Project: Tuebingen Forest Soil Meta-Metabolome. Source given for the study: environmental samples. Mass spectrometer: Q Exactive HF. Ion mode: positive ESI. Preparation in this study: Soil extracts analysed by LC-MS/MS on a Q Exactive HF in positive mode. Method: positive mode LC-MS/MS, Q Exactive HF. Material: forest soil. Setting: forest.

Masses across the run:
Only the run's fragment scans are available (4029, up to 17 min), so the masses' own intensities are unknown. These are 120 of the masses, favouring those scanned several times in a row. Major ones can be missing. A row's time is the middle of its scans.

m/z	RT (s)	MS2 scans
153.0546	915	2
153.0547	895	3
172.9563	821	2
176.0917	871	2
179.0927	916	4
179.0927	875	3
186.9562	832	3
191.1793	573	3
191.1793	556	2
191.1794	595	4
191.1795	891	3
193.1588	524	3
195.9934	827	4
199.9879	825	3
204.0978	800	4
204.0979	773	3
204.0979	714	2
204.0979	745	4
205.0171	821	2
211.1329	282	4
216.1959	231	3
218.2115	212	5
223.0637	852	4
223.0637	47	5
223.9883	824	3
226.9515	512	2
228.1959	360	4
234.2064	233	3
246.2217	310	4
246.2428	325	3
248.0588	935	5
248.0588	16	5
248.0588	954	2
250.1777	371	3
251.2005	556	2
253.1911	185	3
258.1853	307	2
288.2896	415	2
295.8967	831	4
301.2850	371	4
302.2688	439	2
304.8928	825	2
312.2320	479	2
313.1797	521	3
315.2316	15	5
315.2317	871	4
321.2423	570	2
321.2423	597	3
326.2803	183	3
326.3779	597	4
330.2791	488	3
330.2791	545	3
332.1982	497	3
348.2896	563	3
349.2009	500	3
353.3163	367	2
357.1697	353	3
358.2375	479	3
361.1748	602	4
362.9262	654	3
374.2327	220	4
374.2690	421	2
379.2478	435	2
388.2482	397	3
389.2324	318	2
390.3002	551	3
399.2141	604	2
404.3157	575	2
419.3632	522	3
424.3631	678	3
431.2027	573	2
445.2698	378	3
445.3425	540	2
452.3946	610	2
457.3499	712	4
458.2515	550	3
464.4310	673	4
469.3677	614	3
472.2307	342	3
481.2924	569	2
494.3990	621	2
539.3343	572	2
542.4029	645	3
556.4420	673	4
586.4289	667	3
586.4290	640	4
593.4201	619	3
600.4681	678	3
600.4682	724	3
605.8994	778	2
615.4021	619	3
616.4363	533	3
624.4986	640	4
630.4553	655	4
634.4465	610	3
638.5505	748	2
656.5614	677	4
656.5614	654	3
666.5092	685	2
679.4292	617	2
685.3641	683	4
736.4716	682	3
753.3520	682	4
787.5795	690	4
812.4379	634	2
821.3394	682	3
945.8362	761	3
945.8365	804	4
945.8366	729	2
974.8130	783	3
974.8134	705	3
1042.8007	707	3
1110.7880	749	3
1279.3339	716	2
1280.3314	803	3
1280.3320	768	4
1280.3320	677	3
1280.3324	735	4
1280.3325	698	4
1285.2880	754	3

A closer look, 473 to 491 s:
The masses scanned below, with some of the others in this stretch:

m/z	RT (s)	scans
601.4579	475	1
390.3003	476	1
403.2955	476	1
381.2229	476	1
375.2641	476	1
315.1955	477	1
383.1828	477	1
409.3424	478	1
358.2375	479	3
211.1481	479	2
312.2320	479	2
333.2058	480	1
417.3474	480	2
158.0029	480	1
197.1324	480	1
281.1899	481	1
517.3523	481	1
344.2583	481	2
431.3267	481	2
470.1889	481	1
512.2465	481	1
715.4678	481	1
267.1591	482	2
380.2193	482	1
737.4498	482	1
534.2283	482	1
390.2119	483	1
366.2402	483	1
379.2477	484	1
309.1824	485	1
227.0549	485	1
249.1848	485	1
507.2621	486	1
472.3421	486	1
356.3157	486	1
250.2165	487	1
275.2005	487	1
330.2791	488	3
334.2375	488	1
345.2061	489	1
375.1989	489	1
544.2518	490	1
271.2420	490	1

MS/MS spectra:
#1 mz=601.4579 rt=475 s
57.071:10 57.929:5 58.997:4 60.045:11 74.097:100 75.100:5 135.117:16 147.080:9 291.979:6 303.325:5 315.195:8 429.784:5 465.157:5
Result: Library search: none. No formula scored well. Low-mass fragments fit 135.117 C10H15+, 74.097 C4H12N+.

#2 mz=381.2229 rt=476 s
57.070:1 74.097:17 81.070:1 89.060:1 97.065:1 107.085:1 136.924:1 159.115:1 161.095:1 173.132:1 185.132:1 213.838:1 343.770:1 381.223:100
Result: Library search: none. Formula candidates: C16H33N2O8+, score 0.41. Low-mass fragments fit 107.085 C8H11+, 89.060 C4H9O2+, 81.070 C6H9+, 74.097 C4H12N+, 57.070 C4H9+.

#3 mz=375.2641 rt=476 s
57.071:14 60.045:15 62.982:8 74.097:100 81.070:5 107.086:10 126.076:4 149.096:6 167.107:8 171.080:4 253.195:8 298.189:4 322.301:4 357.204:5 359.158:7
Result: Fragments: 253.195 C19H25+, 167.107 C10H15O2+, 107.086 C8H11+, 74.097 C4H12N+, 60.045 C2H6NO+, 57.071 C4H9+. Ion formula probably C22H35N2O3+. Estimated probability 0.89.

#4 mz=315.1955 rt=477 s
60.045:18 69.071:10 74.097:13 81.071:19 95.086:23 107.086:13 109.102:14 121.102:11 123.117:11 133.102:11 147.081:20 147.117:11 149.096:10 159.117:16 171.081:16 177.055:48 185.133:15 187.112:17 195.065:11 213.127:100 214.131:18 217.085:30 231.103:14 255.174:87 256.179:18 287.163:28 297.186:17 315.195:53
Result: Peaks explained: 255.174 C18H23O+, 213.127 C15H17O+, 177.055 C10H9O3+, 95.086 C7H11+. The ion is C20H27O3+. Estimated probability 0.98.

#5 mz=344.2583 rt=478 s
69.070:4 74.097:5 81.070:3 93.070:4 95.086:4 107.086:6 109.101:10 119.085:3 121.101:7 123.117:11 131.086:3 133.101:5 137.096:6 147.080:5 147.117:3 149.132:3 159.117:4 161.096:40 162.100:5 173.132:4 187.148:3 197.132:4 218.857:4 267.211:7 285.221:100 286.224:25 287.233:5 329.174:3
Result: Assigned product ions: 285.221 C20H29O+, 161.096 C11H13O+. The ion is C22H34NO2+. Estimated probability 1.00.

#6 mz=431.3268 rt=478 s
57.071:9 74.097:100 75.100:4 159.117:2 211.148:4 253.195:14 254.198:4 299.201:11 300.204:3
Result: Fragment formulas: 299.201 C20H27O2+, 253.195 C19H25+, 74.097 C4H12N+, 57.071 C4H9+. Ion formula probably C26H43N2O3+. Estimated probability 0.53.

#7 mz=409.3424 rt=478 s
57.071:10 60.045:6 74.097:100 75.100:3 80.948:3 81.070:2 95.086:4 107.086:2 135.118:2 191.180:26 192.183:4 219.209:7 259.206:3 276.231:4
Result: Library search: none. Formula candidates: C24H45N2O3+, score 0.57. If right, neutral C24H44N2O3, [M+H]+. Under C24H45N2O3+: peaks explained: 191.180 C14H23+, 74.097 C4H12N+, 57.071 C4H9+.

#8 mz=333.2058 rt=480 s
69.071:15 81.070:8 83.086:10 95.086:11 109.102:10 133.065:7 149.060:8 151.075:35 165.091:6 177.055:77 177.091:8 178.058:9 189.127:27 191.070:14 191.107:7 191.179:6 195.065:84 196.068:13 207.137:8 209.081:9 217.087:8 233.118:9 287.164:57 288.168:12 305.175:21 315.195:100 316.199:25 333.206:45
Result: Assigned product ions: 315.195 C20H27O3+, 195.065 C10H11O4+, 177.055 C10H9O3+. The ion is C20H29O4+. Estimated probability 1.00.

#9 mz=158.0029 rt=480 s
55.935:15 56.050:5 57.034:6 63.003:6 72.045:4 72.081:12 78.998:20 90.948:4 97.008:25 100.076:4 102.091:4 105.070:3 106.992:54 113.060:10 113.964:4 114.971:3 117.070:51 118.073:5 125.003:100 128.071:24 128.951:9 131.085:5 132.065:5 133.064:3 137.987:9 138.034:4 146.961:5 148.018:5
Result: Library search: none. No formula scored well.

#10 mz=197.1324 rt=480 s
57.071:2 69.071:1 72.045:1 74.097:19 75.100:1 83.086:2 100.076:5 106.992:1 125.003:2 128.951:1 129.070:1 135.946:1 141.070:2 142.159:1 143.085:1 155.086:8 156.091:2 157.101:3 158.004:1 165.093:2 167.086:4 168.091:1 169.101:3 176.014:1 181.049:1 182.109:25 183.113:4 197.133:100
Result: Fragment formulas: 169.101 C13H13+, 167.086 C13H11+, 157.101 C12H13+, 155.086 C12H11+, 141.070 C11H9+, 83.086 C6H11+. The ion is C15H17+. Estimated probability 0.96.

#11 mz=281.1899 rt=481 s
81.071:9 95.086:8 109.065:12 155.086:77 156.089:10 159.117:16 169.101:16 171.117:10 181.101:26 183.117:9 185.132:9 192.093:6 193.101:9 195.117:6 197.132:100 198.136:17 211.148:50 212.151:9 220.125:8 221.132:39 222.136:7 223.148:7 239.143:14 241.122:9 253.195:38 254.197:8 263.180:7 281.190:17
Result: Assigned ions: 221.132 C17H17+, 211.148 C16H19+, 197.132 C15H17+, 155.086 C12H11+. The ion is C20H25O+. Estimated probability 1.00.

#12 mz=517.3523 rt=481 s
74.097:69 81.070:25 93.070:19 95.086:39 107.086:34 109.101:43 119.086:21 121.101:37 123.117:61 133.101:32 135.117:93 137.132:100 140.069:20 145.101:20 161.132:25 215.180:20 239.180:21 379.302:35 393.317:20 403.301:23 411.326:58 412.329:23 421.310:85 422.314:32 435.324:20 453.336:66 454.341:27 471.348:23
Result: Fragments: 137.132 C10H17+, 135.117 C10H15+. C31H49O6+; most likely C31H48O6 as [M+H]+. No structure assigned. Estimated probability 0.96.

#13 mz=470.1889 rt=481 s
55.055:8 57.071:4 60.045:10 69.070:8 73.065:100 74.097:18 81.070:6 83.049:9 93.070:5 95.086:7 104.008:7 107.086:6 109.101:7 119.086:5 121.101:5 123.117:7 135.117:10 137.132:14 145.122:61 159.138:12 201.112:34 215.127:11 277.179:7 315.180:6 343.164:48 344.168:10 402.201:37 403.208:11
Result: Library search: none. No formula scored well. Low-mass fragments fit 159.138 C9H19O2+, 145.122 C8H17O2+, 135.117 C10H15+, 74.097 C4H12N+, 73.065 C4H9O+.

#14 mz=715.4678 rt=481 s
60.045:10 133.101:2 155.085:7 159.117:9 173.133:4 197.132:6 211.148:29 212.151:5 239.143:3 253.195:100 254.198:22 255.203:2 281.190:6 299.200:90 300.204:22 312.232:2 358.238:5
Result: Fragment formulas: 299.200 C20H27O2+, 253.195 C19H25+, 211.148 C16H19+, 60.045 C2H6NO+. The ion is C44H63N2O6+. Estimated probability 0.93.
Possible structures for C22H31NO3 [2M+H]+ (probability):
CC(=O)NC1CC2C(C)(C(=O)O)CCCC2(C)c2ccc(C(C)C)cc21 (in silico) (21%)
none of these (79%)

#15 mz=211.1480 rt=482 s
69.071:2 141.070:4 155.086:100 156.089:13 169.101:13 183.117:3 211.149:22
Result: Assigned product ions: 169.101 C13H13+, 155.086 C12H11+. The ion is C16H19+. Estimated probability 0.99.

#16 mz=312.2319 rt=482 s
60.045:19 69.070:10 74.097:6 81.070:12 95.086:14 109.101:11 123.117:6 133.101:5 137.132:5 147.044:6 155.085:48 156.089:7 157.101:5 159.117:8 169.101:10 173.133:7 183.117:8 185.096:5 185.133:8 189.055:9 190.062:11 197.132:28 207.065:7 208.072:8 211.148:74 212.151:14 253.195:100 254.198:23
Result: Assigned ions: 253.195 C19H25+, 211.148 C16H19+, 197.132 C15H17+, 155.085 C12H11+, 95.086 C7H11+, 60.045 C2H6NO+. The ion is C21H30NO+. Estimated probability 0.94.

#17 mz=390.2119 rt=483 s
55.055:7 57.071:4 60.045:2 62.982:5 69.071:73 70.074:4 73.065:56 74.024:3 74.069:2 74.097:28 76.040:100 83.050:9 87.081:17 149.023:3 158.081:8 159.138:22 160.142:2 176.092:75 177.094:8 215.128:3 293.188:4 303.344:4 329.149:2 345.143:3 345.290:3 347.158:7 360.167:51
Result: Peaks explained: 176.092 C7H14NO4+, 76.040 C2H6NO2+. Ion formula probably C18H32NO8+. Estimated probability 0.68.

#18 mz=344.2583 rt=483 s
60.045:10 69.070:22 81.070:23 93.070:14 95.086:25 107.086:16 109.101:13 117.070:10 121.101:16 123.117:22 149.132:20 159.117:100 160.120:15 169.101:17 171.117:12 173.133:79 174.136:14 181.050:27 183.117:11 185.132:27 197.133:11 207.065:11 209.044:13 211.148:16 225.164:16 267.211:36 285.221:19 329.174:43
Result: C22H34NO2+; most likely C22H33NO2 as [M+H]+. No structure assigned. Estimated probability 0.94.

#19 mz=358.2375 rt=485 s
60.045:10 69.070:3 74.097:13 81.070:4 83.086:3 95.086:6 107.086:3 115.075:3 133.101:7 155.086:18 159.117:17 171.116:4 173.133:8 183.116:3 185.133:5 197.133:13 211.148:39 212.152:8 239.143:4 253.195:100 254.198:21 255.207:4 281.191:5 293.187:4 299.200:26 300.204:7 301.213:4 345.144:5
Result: Assigned ions: 299.200 C20H27O2+, 253.195 C19H25+, 211.148 C16H19+, 155.086 C12H11+. C22H32NO3+; most likely C22H31NO3 as [M+H]+. No structure assigned. Estimated probability 0.87. Class: Prenol lipids.
Possible structures for C22H31NO3 [M+H]+ (probability):
CC(=O)NC1CC2C(C)(C(=O)O)CCCC2(C)c2ccc(C(C)C)cc21 (in silico) (12%)
none of these (88%)

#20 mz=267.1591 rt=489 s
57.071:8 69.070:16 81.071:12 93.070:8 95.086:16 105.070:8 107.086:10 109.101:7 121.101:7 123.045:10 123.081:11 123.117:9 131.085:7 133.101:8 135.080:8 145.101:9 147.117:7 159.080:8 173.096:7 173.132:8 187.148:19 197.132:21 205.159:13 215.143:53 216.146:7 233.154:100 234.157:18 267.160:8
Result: Fragments: 187.148 C14H19+, 95.086 C7H11+, 69.070 C5H9+. C15H23O4+; most likely C15H22O4 as [M+H]+. No structure assigned.

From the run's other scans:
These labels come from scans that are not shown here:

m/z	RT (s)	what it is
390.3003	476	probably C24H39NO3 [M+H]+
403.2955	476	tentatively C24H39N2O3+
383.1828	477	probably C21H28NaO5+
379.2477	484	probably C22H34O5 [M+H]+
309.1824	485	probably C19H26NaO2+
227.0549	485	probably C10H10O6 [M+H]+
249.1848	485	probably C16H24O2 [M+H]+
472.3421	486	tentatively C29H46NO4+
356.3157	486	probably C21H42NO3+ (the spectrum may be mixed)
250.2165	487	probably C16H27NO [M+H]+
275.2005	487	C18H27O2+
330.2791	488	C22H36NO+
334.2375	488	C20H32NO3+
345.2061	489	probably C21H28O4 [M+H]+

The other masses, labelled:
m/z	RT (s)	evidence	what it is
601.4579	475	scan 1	unassigned
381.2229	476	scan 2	unassigned
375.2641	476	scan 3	tentatively C22H35N2O3+
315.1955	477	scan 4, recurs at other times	C20H27O3+ (perhaps background, or a peak's tail)
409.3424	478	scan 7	unassigned
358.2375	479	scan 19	probably C22H31NO3 [M+H]+
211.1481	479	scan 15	C16H19+
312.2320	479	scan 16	C21H30NO+
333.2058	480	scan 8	C20H29O4+
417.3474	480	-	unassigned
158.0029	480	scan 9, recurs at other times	unassigned (perhaps background, or a peak's tail)
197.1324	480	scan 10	C15H17+
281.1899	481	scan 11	C20H25O+
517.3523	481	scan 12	probably C31H48O6 [M+H]+
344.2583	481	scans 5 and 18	probably C22H33NO2 [M+H]+
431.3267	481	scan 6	tentatively C26H43N2O3+
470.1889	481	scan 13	unassigned
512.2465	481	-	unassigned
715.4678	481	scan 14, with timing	probably [2M+H]+ of the molecule that gives 358.2375 (C22H31NO3)
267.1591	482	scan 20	probably C15H22O4 [M+H]+
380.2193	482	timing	probably [M+Na]+ of the molecule that gives 358.2375 (C22H31NO3)
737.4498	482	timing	probably [2M+Na]+ of the molecule that gives 358.2375 (C22H31NO3)
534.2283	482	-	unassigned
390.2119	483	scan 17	tentatively C18H32NO8+
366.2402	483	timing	probably [M+Na]+ of the molecule that gives 344.2583 (C22H33NO2)
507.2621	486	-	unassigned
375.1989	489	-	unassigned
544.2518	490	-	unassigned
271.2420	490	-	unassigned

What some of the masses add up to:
- At 479 s, 4 masses probably come from one molecule, C22H31NO3: 358.2375 [M+H]+, 380.2193 [M+Na]+, 715.4678 [2M+H]+ and 737.4498 [2M+Na]+.
- At 481 s, 2 masses probably come from one molecule, C22H33NO2: 344.2583 [M+H]+ and 366.2402 [M+Na]+.